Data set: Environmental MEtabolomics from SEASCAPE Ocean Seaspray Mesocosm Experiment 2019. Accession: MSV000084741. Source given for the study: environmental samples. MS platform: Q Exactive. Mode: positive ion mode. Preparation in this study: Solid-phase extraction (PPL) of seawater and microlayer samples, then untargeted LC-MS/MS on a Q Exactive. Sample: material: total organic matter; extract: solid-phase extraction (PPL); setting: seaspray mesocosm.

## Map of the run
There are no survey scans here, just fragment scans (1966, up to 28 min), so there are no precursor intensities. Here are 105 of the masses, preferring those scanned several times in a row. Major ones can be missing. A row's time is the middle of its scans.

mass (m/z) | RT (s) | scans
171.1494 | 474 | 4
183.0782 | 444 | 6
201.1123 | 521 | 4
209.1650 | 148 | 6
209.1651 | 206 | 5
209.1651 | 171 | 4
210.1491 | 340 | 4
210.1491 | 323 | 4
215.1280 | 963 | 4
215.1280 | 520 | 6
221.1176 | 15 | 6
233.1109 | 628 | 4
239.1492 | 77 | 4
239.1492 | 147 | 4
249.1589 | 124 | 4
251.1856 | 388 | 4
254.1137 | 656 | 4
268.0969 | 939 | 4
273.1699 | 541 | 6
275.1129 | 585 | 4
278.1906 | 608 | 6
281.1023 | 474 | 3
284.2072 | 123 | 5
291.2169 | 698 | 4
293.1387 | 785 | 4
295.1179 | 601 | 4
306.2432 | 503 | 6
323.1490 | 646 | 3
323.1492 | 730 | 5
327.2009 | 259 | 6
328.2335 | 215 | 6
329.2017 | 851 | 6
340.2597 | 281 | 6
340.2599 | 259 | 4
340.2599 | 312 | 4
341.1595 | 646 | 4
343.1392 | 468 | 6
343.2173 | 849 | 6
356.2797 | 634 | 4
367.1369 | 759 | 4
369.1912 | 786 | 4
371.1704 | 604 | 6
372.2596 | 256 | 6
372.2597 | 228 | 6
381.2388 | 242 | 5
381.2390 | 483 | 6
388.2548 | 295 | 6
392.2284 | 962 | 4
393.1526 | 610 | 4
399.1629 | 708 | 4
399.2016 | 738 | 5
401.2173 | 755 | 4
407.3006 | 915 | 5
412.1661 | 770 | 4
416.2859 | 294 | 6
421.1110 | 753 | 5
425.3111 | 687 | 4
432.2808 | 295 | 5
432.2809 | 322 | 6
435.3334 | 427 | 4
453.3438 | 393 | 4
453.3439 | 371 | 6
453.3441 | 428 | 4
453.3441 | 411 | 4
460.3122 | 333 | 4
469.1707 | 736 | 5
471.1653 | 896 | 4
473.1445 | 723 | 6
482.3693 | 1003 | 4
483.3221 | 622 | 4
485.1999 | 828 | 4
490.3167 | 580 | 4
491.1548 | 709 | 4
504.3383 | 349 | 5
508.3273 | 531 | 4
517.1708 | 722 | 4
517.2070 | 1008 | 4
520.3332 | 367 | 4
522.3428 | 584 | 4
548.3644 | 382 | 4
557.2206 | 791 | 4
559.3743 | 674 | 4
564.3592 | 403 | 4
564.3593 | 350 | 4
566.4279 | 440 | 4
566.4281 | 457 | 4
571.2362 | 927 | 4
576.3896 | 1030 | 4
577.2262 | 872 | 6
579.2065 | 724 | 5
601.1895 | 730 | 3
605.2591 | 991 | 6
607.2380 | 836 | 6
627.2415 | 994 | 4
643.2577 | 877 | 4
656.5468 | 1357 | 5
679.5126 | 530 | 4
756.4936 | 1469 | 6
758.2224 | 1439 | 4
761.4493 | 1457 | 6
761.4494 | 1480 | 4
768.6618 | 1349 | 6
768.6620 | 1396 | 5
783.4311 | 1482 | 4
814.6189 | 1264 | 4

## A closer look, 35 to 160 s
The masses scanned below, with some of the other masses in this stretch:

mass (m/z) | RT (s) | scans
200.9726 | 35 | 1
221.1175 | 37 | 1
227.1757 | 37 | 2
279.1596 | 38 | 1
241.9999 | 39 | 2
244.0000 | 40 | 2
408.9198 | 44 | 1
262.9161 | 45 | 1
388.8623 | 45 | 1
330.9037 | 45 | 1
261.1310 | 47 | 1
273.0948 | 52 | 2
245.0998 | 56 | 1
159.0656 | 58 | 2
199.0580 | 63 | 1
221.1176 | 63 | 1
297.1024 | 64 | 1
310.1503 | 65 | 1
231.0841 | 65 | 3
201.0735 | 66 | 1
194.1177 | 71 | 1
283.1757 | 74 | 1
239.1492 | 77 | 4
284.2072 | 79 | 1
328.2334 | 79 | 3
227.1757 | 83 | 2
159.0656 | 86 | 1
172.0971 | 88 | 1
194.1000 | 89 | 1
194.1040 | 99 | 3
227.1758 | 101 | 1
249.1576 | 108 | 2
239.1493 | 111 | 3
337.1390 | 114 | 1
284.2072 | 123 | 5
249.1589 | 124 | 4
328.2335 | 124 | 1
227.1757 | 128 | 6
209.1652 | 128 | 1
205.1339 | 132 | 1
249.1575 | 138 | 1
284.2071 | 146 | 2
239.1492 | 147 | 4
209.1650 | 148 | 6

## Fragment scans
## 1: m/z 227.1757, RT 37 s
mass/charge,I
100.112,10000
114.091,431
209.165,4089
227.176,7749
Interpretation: Ion formula C12H23N2O2+; adduct and structure open.
Annotated peaks:
- 100.112: C6H14N+
- 114.091: C6H12NO+
- 209.165: C12H21N2O+ (loss of H2O)
- 227.176: C12H23N2O2+ (precursor)

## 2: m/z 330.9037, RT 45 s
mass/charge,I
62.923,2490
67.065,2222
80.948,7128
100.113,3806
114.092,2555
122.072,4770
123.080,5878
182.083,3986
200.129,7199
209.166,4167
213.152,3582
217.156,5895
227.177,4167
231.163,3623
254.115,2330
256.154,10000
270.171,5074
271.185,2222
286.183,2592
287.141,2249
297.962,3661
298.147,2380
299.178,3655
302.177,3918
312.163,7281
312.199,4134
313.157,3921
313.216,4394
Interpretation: By mass alone: 122.072 C6H8N3+.

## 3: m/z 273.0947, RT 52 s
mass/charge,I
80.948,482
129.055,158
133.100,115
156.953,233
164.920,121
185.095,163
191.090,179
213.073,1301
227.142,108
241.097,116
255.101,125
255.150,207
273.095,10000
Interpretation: Ion C10H18NaO7+, likely [M+Na]+ of C10H18O7; structure open.
Annotated peaks:
- 129.055: C6H9O3+
- 213.073: C8H14NaO5+ (loss of C2H4O2)
- 273.095: C10H18NaO7+ (precursor)

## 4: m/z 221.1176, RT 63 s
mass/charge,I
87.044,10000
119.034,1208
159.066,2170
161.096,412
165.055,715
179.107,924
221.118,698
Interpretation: Ion formula C13H17O3+; adduct and structure open.
Annotated peaks:
- 87.044: C4H7O2+
- 161.096: C11H13O+ (loss of C2H4O2)
- 165.055: C9H9O3+ (loss of C4H8)
- 179.107: C11H15O2+ (loss of C2H2O)
- 221.118: C13H17O3+ (precursor)

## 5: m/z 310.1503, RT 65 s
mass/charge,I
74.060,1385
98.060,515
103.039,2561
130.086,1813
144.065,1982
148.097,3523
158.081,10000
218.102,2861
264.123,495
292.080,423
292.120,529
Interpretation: Ion C12H24NO8+, likely [M+H]+ of C12H23NO8; structure open.
Structure candidates for C12H23NO8 [M+H]+, most likely first:
- COC1OC(CC2(CO)NCC(O)C2O)C(O)C(O)C1O, p=0.07
- COC1OC(CN2CC(O)C(O)C2CO)C(O)C(O)C1O, p=0.05
- something else, p=0.88
Annotated peaks:
- 74.060: C3H8NO+
- 98.060: C5H8NO+
- 103.039: C4H7O3+
- 130.086: C6H12NO2+
- 144.065: C6H10NO3+
- 148.097: C6H14NO3+
- 158.081: C7H12NO3+
- 218.102: C9H16NO5+ (loss of C3H8O3)

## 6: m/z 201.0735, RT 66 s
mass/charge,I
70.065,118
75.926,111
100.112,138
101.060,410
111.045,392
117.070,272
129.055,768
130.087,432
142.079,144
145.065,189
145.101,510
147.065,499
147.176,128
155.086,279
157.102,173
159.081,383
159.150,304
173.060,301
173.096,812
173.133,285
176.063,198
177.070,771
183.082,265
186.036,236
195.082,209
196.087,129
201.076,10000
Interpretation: By mass alone: 155.086 C12H11+, 147.065 C6H11O4+, 129.055 C6H9O3+, 117.070 C9H9+, 101.060 C5H9O2+, 70.065 C4H8N+.

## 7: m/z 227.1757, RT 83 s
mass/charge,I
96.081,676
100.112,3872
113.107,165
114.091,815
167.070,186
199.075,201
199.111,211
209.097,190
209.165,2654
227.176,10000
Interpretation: Ion formula C12H23N2O2+; adduct and structure open.
Annotated peaks:
- 96.081: C6H10N+
- 100.112: C6H14N+
- 113.107: C6H13N2+
- 114.091: C6H12NO+
- 209.165: C12H21N2O+ (loss of H2O)
- 227.176: C12H23N2O2+ (precursor)

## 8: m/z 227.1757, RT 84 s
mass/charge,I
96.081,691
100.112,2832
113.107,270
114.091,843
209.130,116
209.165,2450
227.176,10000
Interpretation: Ion formula C12H23N2O2+; adduct and structure open.
Annotated peaks:
- 96.081: C6H10N+
- 100.112: C6H14N+
- 113.107: C6H13N2+
- 114.091: C6H12NO+
- 209.165: C12H21N2O+ (loss of H2O)
- 227.176: C12H23N2O2+ (precursor)

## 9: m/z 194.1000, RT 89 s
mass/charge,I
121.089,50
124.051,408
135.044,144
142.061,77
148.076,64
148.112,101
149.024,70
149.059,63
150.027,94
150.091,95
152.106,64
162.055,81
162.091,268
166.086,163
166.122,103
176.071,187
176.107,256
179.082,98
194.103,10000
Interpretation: By mass alone: 148.112 C10H14N+.

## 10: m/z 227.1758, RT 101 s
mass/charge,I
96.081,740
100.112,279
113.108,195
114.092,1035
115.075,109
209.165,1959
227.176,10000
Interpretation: Ion formula C12H23N2O2+; adduct and structure open.
Annotated peaks:
- 96.081: C6H10N+
- 100.112: C6H14N+
- 113.108: C6H13N2+
- 114.092: C6H12NO+
- 115.075: C6H11O2+
- 209.165: C12H21N2O+ (loss of H2O)
- 227.176: C12H23N2O2+ (precursor)

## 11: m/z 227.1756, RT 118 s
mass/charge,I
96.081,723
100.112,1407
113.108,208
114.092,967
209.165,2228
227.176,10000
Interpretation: Ion formula C12H23N2O2+; adduct and structure open.
Annotated peaks:
- 96.081: C6H10N+
- 100.112: C6H14N+
- 113.108: C6H13N2+
- 114.092: C6H12NO+
- 209.165: C12H21N2O+ (loss of H2O)
- 227.176: C12H23N2O2+ (precursor)

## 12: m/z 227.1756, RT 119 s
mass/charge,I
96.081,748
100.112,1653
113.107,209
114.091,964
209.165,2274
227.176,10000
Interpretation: Ion formula C12H23N2O2+; adduct and structure open.
Annotated peaks:
- 96.081: C6H10N+
- 100.112: C6H14N+
- 113.107: C6H13N2+
- 114.091: C6H12NO+
- 209.165: C12H21N2O+ (loss of H2O)
- 227.176: C12H23N2O2+ (precursor)

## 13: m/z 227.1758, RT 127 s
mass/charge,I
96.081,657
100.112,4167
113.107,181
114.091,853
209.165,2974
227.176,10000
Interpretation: Ion formula C12H23N2O2+; adduct and structure open.
Annotated peaks:
- 96.081: C6H10N+
- 100.112: C6H14N+
- 113.107: C6H13N2+
- 114.091: C6H12NO+
- 209.165: C12H21N2O+ (loss of H2O)
- 227.176: C12H23N2O2+ (precursor)

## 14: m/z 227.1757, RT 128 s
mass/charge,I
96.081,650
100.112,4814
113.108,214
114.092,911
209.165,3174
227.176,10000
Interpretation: Ion formula C12H23N2O2+; adduct and structure open.
Annotated peaks:
- 96.081: C6H10N+
- 100.112: C6H14N+
- 113.108: C6H13N2+
- 114.092: C6H12NO+
- 209.165: C12H21N2O+ (loss of H2O)
- 227.176: C12H23N2O2+ (precursor)

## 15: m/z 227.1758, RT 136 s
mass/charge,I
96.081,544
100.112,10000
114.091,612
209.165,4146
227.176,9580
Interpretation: Ion formula C12H23N2O2+; adduct and structure open.
Annotated peaks:
- 96.081: C6H10N+
- 100.112: C6H14N+
- 114.091: C6H12NO+
- 209.165: C12H21N2O+ (loss of H2O)
- 227.176: C12H23N2O2+ (precursor)

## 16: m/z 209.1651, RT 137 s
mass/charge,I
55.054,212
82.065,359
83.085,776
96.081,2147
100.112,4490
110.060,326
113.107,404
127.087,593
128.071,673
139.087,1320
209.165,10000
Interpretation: Ion formula C12H21N2O+; adduct and structure open.
Annotated peaks:
- 55.054: C4H7+
- 82.065: C5H8N+
- 83.085: C6H11+
- 96.081: C6H10N+
- 100.112: C6H14N+
- 110.060: C6H8NO+ (loss of C6H13N)
- 113.107: C6H13N2+ (loss of C6H8O)
- 127.087: C6H11N2O+ (loss of C6H10)
- 139.087: C7H11N2O+ (loss of C5H10)
- 209.165: C12H21N2O+ (precursor)

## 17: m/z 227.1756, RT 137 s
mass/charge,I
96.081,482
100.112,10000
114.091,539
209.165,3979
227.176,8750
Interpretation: Ion formula C12H23N2O2+; adduct and structure open.
Annotated peaks:
- 96.081: C6H10N+
- 100.112: C6H14N+
- 114.091: C6H12NO+
- 209.165: C12H21N2O+ (loss of H2O)
- 227.176: C12H23N2O2+ (precursor)

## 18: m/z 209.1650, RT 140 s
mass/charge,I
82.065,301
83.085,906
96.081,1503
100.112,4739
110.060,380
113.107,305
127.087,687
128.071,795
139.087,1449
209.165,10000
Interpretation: Ion formula C12H21N2O+; adduct and structure open.
Annotated peaks:
- 82.065: C5H8N+
- 83.085: C6H11+
- 96.081: C6H10N+
- 100.112: C6H14N+
- 110.060: C6H8NO+ (loss of C6H13N)
- 113.107: C6H13N2+ (loss of C6H8O)
- 127.087: C6H11N2O+ (loss of C6H10)
- 139.087: C7H11N2O+ (loss of C5H10)
- 209.165: C12H21N2O+ (precursor)

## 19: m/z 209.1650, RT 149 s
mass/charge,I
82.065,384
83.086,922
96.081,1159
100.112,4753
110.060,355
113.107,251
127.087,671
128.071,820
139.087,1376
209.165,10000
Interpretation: Ion formula C12H21N2O+; adduct and structure open.
Annotated peaks:
- 82.065: C5H8N+
- 83.086: C6H11+
- 96.081: C6H10N+
- 100.112: C6H14N+
- 110.060: C6H8NO+ (loss of C6H13N)
- 113.107: C6H13N2+ (loss of C6H8O)
- 127.087: C6H11N2O+ (loss of C6H10)
- 139.087: C7H11N2O+ (loss of C5H10)
- 209.165: C12H21N2O+ (precursor)

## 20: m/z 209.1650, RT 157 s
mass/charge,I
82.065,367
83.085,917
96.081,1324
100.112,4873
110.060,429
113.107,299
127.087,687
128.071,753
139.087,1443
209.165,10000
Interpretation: Ion formula C12H21N2O+; adduct and structure open.
Annotated peaks:
- 82.065: C5H8N+
- 83.085: C6H11+
- 96.081: C6H10N+
- 100.112: C6H14N+
- 110.060: C6H8NO+ (loss of C6H13N)
- 113.107: C6H13N2+ (loss of C6H8O)
- 127.087: C6H11N2O+ (loss of C6H10)
- 139.087: C7H11N2O+ (loss of C5H10)
- 209.165: C12H21N2O+ (precursor)

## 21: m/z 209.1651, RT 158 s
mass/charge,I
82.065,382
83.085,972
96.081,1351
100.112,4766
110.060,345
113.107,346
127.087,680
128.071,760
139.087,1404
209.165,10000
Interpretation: Ion formula C12H21N2O+; adduct and structure open.
Annotated peaks:
- 82.065: C5H8N+
- 83.085: C6H11+
- 96.081: C6H10N+
- 100.112: C6H14N+
- 110.060: C6H8NO+ (loss of C6H13N)
- 113.107: C6H13N2+ (loss of C6H8O)
- 127.087: C6H11N2O+ (loss of C6H10)
- 139.087: C7H11N2O+ (loss of C5H10)
- 209.165: C12H21N2O+ (precursor)

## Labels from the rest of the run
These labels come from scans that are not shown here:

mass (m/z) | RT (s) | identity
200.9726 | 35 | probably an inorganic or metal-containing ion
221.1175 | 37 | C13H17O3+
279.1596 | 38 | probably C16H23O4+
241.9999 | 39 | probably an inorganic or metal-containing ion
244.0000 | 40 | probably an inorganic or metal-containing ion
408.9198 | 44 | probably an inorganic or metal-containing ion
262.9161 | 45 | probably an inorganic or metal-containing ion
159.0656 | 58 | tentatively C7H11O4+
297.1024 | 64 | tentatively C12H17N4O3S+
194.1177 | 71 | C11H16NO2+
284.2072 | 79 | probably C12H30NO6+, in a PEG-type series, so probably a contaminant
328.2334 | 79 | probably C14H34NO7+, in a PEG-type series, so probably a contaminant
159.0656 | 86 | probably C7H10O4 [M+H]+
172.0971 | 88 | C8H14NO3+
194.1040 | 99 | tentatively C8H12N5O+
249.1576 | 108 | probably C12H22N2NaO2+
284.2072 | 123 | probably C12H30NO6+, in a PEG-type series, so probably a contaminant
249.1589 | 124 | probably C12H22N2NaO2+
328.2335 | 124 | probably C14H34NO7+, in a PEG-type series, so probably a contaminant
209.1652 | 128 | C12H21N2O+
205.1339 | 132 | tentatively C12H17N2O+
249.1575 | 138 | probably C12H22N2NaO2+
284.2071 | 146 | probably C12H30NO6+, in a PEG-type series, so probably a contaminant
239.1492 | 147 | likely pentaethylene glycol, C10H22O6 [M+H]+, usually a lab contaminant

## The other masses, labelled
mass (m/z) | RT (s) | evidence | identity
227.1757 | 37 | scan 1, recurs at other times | C12H23N2O2+ (perhaps background, or a peak's tail)
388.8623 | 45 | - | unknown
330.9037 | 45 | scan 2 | unknown
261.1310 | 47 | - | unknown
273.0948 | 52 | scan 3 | probably C10H18O7 [M+Na]+
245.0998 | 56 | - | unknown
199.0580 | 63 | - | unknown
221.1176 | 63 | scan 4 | C13H17O3+
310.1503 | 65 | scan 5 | probably C12H23NO8 [M+H]+
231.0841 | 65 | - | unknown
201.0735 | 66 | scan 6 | unknown
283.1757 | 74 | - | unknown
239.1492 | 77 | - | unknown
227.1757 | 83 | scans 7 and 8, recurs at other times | C12H23N2O2+ (perhaps background, or a peak's tail)
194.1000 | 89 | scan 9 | unknown
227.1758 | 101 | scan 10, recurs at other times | C12H23N2O2+ (perhaps background, or a peak's tail)
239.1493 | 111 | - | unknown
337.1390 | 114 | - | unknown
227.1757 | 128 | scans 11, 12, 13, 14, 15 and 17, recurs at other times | C12H23N2O2+ (perhaps background, or a peak's tail)
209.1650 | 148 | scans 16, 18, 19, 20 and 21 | C12H21N2O+